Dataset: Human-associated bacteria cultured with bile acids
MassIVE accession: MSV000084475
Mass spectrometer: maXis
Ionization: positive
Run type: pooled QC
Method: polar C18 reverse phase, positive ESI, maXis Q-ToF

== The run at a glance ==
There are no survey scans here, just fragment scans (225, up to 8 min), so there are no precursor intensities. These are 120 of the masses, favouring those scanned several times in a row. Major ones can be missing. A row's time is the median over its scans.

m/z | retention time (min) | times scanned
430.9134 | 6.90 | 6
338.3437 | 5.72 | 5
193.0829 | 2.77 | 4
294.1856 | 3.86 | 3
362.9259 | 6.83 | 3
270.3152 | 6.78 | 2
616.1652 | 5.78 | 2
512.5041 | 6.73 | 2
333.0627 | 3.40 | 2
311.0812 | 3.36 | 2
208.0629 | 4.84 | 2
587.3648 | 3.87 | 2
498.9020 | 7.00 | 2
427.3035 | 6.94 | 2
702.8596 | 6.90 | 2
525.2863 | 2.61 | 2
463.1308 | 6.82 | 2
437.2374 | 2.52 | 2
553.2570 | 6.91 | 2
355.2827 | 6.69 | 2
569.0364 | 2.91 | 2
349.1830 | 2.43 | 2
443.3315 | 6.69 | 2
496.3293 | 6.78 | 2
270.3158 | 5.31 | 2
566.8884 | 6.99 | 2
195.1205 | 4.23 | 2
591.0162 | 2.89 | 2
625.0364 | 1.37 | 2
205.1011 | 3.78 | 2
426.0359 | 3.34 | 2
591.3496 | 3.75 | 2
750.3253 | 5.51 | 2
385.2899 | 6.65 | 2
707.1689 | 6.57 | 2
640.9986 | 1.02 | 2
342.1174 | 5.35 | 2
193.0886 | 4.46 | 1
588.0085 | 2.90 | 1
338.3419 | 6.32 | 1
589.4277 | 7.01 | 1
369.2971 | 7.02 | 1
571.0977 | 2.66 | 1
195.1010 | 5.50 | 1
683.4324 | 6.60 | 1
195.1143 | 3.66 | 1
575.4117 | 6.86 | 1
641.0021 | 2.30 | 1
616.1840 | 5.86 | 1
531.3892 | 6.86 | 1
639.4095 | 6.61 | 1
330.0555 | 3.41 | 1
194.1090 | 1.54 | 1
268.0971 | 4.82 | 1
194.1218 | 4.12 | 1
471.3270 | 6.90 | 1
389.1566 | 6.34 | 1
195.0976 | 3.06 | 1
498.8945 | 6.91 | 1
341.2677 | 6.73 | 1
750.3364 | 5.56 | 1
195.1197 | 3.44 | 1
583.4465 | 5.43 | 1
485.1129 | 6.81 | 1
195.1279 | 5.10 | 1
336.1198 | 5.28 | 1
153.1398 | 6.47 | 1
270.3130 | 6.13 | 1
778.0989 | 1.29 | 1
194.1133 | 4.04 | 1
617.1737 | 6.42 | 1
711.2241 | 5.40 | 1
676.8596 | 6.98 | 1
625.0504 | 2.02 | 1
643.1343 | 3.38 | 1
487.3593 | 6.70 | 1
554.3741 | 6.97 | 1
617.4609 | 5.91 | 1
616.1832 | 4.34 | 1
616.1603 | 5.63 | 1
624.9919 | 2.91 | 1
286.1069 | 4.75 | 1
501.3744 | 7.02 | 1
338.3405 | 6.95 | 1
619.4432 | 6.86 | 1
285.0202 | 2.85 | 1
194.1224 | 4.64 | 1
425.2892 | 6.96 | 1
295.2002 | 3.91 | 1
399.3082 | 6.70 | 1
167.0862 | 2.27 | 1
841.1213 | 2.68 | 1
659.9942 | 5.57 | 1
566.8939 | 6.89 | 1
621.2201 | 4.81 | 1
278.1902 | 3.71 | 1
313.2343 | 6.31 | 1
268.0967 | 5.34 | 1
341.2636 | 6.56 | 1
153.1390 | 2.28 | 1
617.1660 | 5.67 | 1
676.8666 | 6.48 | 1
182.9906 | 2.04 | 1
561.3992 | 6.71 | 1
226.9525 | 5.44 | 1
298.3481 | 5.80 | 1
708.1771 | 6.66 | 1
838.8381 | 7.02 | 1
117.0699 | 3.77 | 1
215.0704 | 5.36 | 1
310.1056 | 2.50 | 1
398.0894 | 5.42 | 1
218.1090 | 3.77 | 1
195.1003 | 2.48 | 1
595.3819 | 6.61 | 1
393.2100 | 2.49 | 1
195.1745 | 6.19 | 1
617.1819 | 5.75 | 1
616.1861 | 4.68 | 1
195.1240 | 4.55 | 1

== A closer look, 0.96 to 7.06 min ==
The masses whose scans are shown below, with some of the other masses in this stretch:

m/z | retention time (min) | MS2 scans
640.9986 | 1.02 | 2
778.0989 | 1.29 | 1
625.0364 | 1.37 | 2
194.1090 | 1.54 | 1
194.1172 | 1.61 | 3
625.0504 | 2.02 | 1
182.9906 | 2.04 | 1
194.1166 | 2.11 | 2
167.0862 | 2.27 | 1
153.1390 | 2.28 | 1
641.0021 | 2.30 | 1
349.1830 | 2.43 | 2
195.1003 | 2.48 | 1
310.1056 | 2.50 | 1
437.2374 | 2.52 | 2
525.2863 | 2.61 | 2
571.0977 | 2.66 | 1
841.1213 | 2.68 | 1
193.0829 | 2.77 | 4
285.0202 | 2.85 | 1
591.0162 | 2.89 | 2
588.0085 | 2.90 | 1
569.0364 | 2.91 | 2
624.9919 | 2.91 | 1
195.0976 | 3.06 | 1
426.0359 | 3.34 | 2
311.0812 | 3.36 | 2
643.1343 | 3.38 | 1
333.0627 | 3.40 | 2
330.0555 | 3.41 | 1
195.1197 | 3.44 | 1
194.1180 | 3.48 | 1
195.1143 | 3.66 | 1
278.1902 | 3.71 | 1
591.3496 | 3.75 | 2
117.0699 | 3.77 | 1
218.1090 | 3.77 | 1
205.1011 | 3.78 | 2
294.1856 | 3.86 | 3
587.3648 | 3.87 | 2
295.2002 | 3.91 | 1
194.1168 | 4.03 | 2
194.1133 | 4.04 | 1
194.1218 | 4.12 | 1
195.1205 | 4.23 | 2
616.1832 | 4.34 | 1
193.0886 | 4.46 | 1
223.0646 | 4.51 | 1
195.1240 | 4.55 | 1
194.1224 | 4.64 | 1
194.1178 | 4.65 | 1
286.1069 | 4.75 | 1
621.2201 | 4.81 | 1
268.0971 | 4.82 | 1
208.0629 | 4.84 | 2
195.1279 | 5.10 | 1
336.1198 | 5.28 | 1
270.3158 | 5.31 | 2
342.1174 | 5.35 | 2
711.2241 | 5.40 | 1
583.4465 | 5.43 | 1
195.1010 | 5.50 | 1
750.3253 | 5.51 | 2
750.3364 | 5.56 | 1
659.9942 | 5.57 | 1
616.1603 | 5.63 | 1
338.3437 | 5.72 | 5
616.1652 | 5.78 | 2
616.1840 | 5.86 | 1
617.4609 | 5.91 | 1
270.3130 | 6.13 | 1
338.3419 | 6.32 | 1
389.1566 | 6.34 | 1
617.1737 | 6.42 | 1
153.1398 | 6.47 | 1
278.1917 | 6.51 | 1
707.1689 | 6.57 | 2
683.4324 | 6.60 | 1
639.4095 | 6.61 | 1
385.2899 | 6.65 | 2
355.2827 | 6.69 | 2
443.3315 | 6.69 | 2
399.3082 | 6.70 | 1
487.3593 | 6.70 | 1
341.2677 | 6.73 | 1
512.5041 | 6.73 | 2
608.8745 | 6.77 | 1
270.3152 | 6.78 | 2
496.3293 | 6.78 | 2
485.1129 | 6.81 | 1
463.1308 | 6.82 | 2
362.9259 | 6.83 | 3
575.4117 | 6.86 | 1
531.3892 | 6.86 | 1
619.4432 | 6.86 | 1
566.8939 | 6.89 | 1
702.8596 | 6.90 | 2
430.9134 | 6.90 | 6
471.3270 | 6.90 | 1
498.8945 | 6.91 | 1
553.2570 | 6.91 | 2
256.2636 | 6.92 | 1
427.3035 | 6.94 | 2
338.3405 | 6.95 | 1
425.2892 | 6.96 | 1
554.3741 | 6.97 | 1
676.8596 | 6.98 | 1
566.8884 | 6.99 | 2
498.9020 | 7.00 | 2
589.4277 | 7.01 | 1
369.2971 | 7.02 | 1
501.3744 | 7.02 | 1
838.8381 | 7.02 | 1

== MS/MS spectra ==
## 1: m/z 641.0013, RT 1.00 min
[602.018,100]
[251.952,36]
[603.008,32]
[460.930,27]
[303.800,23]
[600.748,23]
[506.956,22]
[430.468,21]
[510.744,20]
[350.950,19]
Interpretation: Reads as inorganic or metal-containing ion.

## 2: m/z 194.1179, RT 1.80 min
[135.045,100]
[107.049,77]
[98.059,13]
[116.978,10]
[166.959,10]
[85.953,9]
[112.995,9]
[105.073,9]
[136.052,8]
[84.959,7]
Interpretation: The ion is C11H16NO2+. A better scan would help confirm this.
Possible structures (probability):
  (4-carboxyphenyl)methyl-trimethylazanium, C[N+](C)(C)Cc1ccc(C(=O)O)cc1 as [M]+: 0.13
  2-phenyl-2-(trimethylazaniumyl)acetate, C[N+](C)(C)C(C(=O)[O-])c1ccccc1 as [M+H]+: 0.03
  C[N+](C)(C)CC(=O)c1ccc(O)cc1 as [M]+ (in silico): 0.03
  not listed: 0.81
Peak assignments:
  107.049 C7H7O+ (loss of C4H9NO)
  135.045 C8H7O2+ (loss of C3H9N)

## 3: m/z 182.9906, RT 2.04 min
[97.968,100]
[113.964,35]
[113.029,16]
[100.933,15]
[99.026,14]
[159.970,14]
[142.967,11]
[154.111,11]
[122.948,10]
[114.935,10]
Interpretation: Reads as inorganic or metal-containing ion.

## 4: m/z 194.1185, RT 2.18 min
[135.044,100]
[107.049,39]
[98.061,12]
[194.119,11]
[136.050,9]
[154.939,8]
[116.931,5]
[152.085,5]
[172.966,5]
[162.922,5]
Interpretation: Ion C11H16NO2+, likely [M+H]+ of C11H15NO2; structure open. A better scan would help confirm this.
Peak assignments:
  98.061 C5H8NO+ (loss of C6H8O)
  107.049 C7H7O+ (loss of C4H9NO)
  135.044 C8H7O2+ (loss of C3H9N)
  194.119 C11H16NO2+ precursor

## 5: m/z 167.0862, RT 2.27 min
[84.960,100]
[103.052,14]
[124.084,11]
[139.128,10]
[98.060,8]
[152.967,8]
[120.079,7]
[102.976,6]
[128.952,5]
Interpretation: Tentative composition C13H11+. May be an in-source fragment. Much of the strong signal is not assigned to this ion.

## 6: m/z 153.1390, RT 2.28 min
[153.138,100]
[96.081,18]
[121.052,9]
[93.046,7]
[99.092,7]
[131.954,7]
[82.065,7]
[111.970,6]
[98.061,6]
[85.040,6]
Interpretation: The ion is C9H17N2+.

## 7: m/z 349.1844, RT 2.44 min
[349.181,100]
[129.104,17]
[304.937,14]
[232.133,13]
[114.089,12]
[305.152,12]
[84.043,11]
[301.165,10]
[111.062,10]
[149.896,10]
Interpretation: Tentative composition C18H23F2N4O+. A better scan would help confirm this.

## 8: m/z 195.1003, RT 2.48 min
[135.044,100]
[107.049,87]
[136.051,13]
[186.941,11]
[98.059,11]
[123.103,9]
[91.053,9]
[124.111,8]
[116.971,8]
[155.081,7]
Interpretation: Ion C11H15O3+, likely [M+H]+ of C11H14O3; structure open. A better scan would help confirm this.
Peak assignments:
  91.053 C7H7+
  107.049 C7H7O+ (loss of C4H8O2)
  135.044 C8H7O2+ (loss of C3H8O)
  136.051 C8H8O2+•

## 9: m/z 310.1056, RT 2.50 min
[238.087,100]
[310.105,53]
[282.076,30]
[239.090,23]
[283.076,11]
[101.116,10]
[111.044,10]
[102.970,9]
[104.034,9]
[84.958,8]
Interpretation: Fragments with one fitting formula: 111.044 C6H7O2+, 104.034 C3H6NO3+.

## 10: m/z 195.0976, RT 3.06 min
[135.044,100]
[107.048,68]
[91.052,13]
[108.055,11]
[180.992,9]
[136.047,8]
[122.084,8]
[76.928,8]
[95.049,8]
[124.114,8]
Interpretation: Fragments with one fitting formula: 108.055 C5H6N3+.

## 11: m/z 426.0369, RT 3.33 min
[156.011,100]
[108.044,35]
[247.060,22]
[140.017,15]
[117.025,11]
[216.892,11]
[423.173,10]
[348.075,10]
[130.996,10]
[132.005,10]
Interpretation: Ion C15H16N5O4S3+, likely [M+H]+ of C15H15N5O4S3; structure open. A better scan would help confirm this.
Possible structures for C15H15N5O4S3 [M+H]+ (probability):
  Cc1nnc(NS(=O)(=O)c2ccc(NS(=O)(=O)c3ccc(N)cc3)cc2)s1 (in silico): 0.16
  not listed: 0.84
Peak assignments:
  108.044 C6H6NO+
  140.017 C6H6NOS+
  156.011 C6H6NO2S+
  348.075 C14H14N5O4S+ (loss of CH2S2)

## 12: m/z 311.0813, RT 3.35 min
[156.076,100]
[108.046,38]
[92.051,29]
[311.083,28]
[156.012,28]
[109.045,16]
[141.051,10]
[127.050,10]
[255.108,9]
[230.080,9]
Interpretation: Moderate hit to Sulfadimethoxine, COc1cc(NS(=O)(=O)c2ccc(N)cc2)nc(OC)n1; C12H14N4O4S as [M+H]+. The formula is firmer than the structure. The isomer Sulfadoxine (COc1ncnc(NS(=O)(=O)c2ccc(N)cc2)c1OC) fits about as well. Class: Benzene and substituted derivatives.
Peak assignments:
  127.050 C5H7N2O2+
  156.012 C6H6NO2S+
  156.076 C6H10N3O2+
  311.083 C12H15N4O4S+ precursor

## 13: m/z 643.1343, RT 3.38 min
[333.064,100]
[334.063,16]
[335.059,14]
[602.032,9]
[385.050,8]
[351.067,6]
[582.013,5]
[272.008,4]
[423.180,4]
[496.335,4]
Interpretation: Elutes with scan 12, and the two masses fit one molecule, C12H14N4O4S, as [M+H]+ there and [2M+Na]+ here. So this ion is probably C24H28N8NaO8S2+.

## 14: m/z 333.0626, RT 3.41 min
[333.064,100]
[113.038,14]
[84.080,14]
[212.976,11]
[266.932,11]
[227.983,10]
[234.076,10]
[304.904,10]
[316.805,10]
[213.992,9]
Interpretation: Comes out with scan 12, and the two masses fit one molecule, C12H14N4O4S, as [M+H]+ there and [M+Na]+ here. So this ion is probably C12H14N4NaO4S+.

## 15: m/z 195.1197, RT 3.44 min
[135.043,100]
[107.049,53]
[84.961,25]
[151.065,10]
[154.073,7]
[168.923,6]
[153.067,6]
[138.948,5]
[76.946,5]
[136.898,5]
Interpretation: Tentative composition C11H16NO2+. What was isolated is the M+1 isotope of that ion.

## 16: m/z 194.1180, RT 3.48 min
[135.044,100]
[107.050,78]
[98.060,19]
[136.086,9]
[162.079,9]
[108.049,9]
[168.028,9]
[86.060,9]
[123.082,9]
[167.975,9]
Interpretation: The ion is C11H16NO2+. A better scan would help confirm this.
Peak assignments:
  86.060 C4H8NO+
  98.060 C5H8NO+ (loss of C6H8O)
  107.050 C7H7O+ (loss of C4H9NO)
  135.044 C8H7O2+ (loss of C3H9N)

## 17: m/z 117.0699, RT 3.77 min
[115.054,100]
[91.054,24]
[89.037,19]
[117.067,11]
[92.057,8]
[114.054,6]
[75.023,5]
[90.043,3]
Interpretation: The ion is C9H9+.

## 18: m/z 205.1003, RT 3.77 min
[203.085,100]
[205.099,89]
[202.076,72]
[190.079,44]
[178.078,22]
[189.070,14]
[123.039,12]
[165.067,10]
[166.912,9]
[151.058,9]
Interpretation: Tentative formulas, best first: C16H13+ 0.76.

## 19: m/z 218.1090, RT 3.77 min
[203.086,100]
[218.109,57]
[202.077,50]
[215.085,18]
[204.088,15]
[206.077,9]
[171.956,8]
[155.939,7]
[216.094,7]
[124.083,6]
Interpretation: Reads as metal adduct ion.

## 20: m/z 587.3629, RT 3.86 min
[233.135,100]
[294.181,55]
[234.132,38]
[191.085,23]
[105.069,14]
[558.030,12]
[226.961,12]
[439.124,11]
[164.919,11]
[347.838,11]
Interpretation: The ion is C40H47N2O2+. This ion alone may not settle the call. Much of the strong signal is not assigned to this ion.

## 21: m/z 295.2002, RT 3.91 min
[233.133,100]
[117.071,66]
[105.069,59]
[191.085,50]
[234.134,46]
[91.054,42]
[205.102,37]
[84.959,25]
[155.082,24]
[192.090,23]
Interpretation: Fragments with one fitting formula: 105.069 C8H9+, 91.054 C7H7+.

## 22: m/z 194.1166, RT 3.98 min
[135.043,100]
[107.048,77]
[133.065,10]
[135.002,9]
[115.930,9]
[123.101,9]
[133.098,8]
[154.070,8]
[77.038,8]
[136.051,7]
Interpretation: The ion is C11H16NO2+. A better scan would help confirm this.

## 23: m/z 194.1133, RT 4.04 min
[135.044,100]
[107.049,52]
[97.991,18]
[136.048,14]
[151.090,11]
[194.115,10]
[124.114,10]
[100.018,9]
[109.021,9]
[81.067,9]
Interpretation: No confident match or formula.

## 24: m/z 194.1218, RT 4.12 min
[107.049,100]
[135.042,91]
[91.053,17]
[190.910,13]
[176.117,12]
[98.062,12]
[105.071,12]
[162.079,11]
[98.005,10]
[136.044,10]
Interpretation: No annotation.

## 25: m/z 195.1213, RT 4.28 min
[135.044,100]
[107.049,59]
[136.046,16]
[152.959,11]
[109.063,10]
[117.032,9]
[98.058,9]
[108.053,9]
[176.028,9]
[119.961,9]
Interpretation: The ion is C11H16NO2+. What was isolated is the M+1 isotope of that ion.

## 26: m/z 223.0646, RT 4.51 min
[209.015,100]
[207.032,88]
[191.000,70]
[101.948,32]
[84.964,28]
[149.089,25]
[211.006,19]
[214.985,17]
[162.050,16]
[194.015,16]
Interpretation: Tentative composition C9H19S3+. A better scan would help confirm this. Much of the strong signal is not assigned to this ion.

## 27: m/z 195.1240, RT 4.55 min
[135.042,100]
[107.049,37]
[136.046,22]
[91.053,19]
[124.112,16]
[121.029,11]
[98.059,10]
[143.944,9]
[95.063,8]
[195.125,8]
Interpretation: Fragments with one fitting formula: 124.112 C8H14N+. Tentative formulas, best first: C9H15N4O+ 0.15.

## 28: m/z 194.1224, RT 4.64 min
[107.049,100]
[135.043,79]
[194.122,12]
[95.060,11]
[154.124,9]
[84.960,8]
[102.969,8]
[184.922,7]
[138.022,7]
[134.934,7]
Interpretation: Not annotated.

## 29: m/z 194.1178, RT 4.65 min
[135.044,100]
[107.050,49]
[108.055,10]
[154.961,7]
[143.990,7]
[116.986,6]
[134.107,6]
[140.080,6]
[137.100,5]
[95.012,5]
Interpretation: The ion is C11H16NO2+. A better scan would help confirm this.
Peak assignments:
  95.012 C5H3O2+ (loss of C6H13N)
  107.050 C7H7O+ (loss of C4H9NO)
  135.044 C8H7O2+ (loss of C3H9N)

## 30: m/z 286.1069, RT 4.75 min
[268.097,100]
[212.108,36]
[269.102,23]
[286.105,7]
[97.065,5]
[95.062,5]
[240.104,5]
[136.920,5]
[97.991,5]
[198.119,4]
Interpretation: Tentative composition C16H16NO4+. This ion alone may not settle the call.
Peak assignments:
  97.065 C6H9O+
  268.097 C16H14NO3+ (loss of H2O)
  286.105 C16H16NO4+ precursor

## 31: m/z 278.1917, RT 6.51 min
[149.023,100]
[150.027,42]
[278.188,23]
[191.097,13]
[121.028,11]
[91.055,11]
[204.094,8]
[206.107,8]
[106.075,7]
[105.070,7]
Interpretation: The ion is C20H24N+. A better scan would help confirm this. Much of the strong signal is not assigned to this ion.

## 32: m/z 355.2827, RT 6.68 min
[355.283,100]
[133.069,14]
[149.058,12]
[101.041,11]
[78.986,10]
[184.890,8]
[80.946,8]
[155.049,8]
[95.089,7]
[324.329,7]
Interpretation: Tentative composition C21H39O4+. A better scan would help confirm this.

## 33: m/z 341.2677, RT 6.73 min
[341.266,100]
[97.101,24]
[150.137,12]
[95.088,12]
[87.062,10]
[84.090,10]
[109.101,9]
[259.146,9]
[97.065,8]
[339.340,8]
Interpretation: Fragments with one fitting formula: 109.101 C8H13+, 97.101 C7H13+.

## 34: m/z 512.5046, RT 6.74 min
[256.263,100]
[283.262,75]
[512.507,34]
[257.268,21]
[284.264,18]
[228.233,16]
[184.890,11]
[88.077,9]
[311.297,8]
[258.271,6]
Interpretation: The ion is C32H66NO3+. A better scan would help confirm this.
Peak assignments:
  228.233 C14H30NO+
  256.263 C16H34NO+
  283.262 C18H35O2+
  512.507 C32H66NO3+ precursor

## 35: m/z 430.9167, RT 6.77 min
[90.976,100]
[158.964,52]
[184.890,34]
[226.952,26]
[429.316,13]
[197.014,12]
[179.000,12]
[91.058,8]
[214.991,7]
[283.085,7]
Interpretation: Reads as salt cluster ion. A better scan would help confirm this.

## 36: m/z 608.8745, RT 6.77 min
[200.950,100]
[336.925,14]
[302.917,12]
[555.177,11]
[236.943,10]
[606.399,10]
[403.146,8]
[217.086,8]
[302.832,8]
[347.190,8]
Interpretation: Reads as inorganic or metal-containing ion. A better scan would help confirm this.

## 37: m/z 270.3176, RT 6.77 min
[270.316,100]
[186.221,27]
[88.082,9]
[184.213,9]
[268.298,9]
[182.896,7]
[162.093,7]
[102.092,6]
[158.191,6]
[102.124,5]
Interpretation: Fragments with one fitting formula: 158.191 C10H24N+.

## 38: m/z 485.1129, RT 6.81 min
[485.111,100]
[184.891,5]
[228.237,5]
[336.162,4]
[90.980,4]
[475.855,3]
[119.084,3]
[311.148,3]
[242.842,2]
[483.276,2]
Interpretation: The ion is C23H21F3N2NaO3S+. This ion alone may not settle the call.

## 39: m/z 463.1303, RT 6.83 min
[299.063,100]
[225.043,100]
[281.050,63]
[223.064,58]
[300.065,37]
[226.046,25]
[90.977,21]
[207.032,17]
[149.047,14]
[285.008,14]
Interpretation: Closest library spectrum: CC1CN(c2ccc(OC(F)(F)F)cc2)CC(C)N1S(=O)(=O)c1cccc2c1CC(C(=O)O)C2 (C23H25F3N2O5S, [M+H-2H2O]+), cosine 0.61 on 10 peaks; too weak to name it.

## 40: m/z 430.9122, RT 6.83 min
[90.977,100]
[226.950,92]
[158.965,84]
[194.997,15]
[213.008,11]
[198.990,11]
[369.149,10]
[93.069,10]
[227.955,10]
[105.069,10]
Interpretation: Reads as salt cluster ion.

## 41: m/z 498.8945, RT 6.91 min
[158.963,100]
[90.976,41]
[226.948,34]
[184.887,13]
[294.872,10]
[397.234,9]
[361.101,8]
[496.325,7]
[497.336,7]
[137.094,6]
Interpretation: Reads as inorganic or metal-containing ion.

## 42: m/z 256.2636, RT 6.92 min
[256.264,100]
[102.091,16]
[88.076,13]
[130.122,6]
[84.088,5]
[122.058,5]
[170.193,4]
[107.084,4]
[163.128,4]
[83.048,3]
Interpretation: Ion C16H34NO+, likely [M+H]+ of C16H33NO; structure open.

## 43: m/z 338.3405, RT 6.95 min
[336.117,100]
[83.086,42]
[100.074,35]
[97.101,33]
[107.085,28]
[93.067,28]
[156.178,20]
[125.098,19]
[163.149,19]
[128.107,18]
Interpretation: The ion is C22H44NO+. A better scan would help confirm this.

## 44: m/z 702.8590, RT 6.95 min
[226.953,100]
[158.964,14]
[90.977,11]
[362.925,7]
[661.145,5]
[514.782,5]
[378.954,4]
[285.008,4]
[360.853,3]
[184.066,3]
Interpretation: Reads as salt cluster ion.

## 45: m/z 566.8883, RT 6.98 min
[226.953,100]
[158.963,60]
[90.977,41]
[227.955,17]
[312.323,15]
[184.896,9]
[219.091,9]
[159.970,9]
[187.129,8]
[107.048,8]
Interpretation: Reads as salt cluster ion. A better scan would help confirm this.

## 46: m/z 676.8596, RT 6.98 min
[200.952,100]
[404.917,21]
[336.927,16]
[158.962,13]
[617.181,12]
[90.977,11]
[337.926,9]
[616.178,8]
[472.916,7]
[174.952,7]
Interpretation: Reads as inorganic or metal-containing ion. A better scan would help confirm this.

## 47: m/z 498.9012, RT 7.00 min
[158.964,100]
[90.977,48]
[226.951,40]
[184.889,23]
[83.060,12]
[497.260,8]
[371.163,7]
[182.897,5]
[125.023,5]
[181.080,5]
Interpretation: Reads as salt cluster ion.

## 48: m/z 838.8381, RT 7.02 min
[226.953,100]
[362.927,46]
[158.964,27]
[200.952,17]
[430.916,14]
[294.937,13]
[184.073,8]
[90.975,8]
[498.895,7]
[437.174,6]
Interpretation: Reads as salt cluster ion.

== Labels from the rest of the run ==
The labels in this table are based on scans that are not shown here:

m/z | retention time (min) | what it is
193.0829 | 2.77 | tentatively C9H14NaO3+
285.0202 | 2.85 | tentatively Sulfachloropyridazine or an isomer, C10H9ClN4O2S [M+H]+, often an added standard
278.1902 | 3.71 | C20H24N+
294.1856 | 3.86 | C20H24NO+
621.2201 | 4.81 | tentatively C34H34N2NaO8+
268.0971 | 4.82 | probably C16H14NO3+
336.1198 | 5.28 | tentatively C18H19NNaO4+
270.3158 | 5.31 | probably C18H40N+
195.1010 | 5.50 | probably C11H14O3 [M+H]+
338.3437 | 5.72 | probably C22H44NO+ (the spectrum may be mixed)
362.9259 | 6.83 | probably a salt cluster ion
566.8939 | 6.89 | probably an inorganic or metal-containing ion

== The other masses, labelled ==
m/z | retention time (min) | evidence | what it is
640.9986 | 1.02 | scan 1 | probably an inorganic or metal-containing ion
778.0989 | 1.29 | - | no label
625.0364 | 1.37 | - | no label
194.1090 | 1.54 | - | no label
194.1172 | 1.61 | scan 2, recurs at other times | probably C11H16NO2+ (perhaps background, or a peak's tail)
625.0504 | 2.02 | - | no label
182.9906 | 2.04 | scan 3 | probably an inorganic or metal-containing ion
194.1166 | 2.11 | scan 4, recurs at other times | probably C11H15NO2 [M+H]+ (perhaps background, or a peak's tail)
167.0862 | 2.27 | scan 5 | tentatively C13H11+ (the spectrum may be mixed)
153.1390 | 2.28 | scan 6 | probably C9H17N2+
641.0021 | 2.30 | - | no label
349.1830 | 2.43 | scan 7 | tentatively C18H23F2N4O+
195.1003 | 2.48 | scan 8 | probably C11H14O3 [M+H]+
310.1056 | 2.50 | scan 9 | no label
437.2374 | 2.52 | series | probably a PEG-type polymer or detergent, in a series 44.026 Da apart in neutral mass
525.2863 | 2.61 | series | probably a PEG-type polymer or detergent, in a series 44.026 Da apart in neutral mass
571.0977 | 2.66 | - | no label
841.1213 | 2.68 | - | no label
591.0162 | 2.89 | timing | probably [2M+Na]+ of the molecule that gives 285.0202 (tentatively Sulfachloropyridazine or an isomer), often an added standard
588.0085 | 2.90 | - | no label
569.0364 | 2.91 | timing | probably [2M+H]+ of the molecule that gives 285.0202 (tentatively Sulfachloropyridazine or an isomer), often an added standard
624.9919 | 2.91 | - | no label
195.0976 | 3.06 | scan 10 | no label
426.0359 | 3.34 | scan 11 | probably C15H15N5O4S3 [M+H]+
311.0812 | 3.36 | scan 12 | tentatively Sulfadimethoxine or an isomer, C12H14N4O4S [M+H]+, often an added standard
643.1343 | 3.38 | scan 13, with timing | probably [2M+Na]+ of the molecule that gives 311.0812 (tentatively Sulfadimethoxine or an isomer), often an added standard
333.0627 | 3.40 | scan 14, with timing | probably [M+Na]+ of the molecule that gives 311.0812 (tentatively Sulfadimethoxine or an isomer), often an added standard
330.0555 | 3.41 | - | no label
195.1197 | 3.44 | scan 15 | perhaps an isotope peak of C11H16NO2+
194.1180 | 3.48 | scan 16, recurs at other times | probably C11H16NO2+ (perhaps background, or a peak's tail)
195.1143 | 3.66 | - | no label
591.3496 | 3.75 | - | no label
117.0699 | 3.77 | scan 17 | probably C9H9+
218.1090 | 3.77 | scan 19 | probably a metal adduct ion
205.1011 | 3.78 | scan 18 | no label
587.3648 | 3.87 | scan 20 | probably C40H47N2O2+ (the spectrum may be mixed)
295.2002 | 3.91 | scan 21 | no label
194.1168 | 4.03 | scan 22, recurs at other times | probably C11H16NO2+ (perhaps background, or a peak's tail)
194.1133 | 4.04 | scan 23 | no label
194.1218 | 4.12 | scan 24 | no label
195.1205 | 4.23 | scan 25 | perhaps an isotope peak of C11H16NO2+
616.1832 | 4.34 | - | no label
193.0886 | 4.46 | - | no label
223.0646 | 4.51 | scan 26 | tentatively C9H19S3+ (the spectrum may be mixed)
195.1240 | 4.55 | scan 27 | no label
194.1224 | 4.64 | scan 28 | no label
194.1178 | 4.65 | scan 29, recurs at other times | probably C11H16NO2+ (perhaps background, or a peak's tail)
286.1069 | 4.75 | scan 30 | tentatively C16H16NO4+
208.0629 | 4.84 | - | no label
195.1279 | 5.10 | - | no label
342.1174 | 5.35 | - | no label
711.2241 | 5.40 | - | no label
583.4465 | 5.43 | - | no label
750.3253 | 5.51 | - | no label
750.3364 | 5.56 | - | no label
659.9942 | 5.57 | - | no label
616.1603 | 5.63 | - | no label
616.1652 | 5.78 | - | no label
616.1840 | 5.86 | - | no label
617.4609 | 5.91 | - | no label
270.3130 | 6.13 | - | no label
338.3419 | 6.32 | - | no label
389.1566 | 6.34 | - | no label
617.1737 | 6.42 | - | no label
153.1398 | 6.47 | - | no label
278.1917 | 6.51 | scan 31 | probably C20H24N+ (the spectrum may be mixed)
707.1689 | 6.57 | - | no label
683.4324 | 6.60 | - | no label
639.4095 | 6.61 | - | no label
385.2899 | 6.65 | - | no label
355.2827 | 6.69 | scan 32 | tentatively C21H39O4+, in a PEG-type series, so probably a contaminant
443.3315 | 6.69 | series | probably a PEG-type polymer or detergent, in a series 44.026 Da apart in neutral mass
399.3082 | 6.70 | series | probably a PEG-type polymer or detergent, in a series 44.026 Da apart in neutral mass
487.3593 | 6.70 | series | probably a PEG-type polymer or detergent, in a series 44.026 Da apart in neutral mass
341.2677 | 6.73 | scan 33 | no label
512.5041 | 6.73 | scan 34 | probably C32H66NO3+
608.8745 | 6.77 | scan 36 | probably an inorganic or metal-containing ion
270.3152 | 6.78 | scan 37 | no label
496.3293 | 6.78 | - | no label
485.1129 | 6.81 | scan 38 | probably C23H21F3N2NaO3S+
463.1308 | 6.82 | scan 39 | no label
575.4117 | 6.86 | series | probably a PEG-type polymer or detergent, in a series 44.026 Da apart in neutral mass
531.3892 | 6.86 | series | probably a PEG-type polymer or detergent, in a series 44.026 Da apart in neutral mass
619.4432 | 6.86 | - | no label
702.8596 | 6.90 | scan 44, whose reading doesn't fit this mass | no label
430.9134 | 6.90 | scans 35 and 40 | probably a salt cluster ion
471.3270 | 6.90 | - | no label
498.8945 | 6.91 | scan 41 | probably an inorganic or metal-containing ion
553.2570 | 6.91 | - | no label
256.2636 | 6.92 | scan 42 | probably C16H33NO [M+H]+
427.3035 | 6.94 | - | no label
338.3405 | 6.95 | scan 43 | probably C22H44NO+
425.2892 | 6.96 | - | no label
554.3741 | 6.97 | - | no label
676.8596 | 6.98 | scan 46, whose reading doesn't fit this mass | no label
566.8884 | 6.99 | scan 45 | probably a salt cluster ion
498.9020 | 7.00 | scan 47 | probably a salt cluster ion
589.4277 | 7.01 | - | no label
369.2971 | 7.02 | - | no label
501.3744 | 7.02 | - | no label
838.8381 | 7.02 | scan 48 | probably a salt cluster ion

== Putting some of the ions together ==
- At 2.85 min, 3 masses probably come from one molecule, tentatively Sulfachloropyridazine or an isomer (C10H9ClN4O2S), often an added standard: 285.0202 [M+H]+, 569.0364 [2M+H]+ and 591.0162 [2M+Na]+.
- At 3.36 min, 3 masses probably come from one molecule, tentatively Sulfadimethoxine or an isomer (C12H14N4O4S), often an added standard: 311.0812 [M+H]+, 333.0627 [M+Na]+ and 643.1343 [2M+Na]+.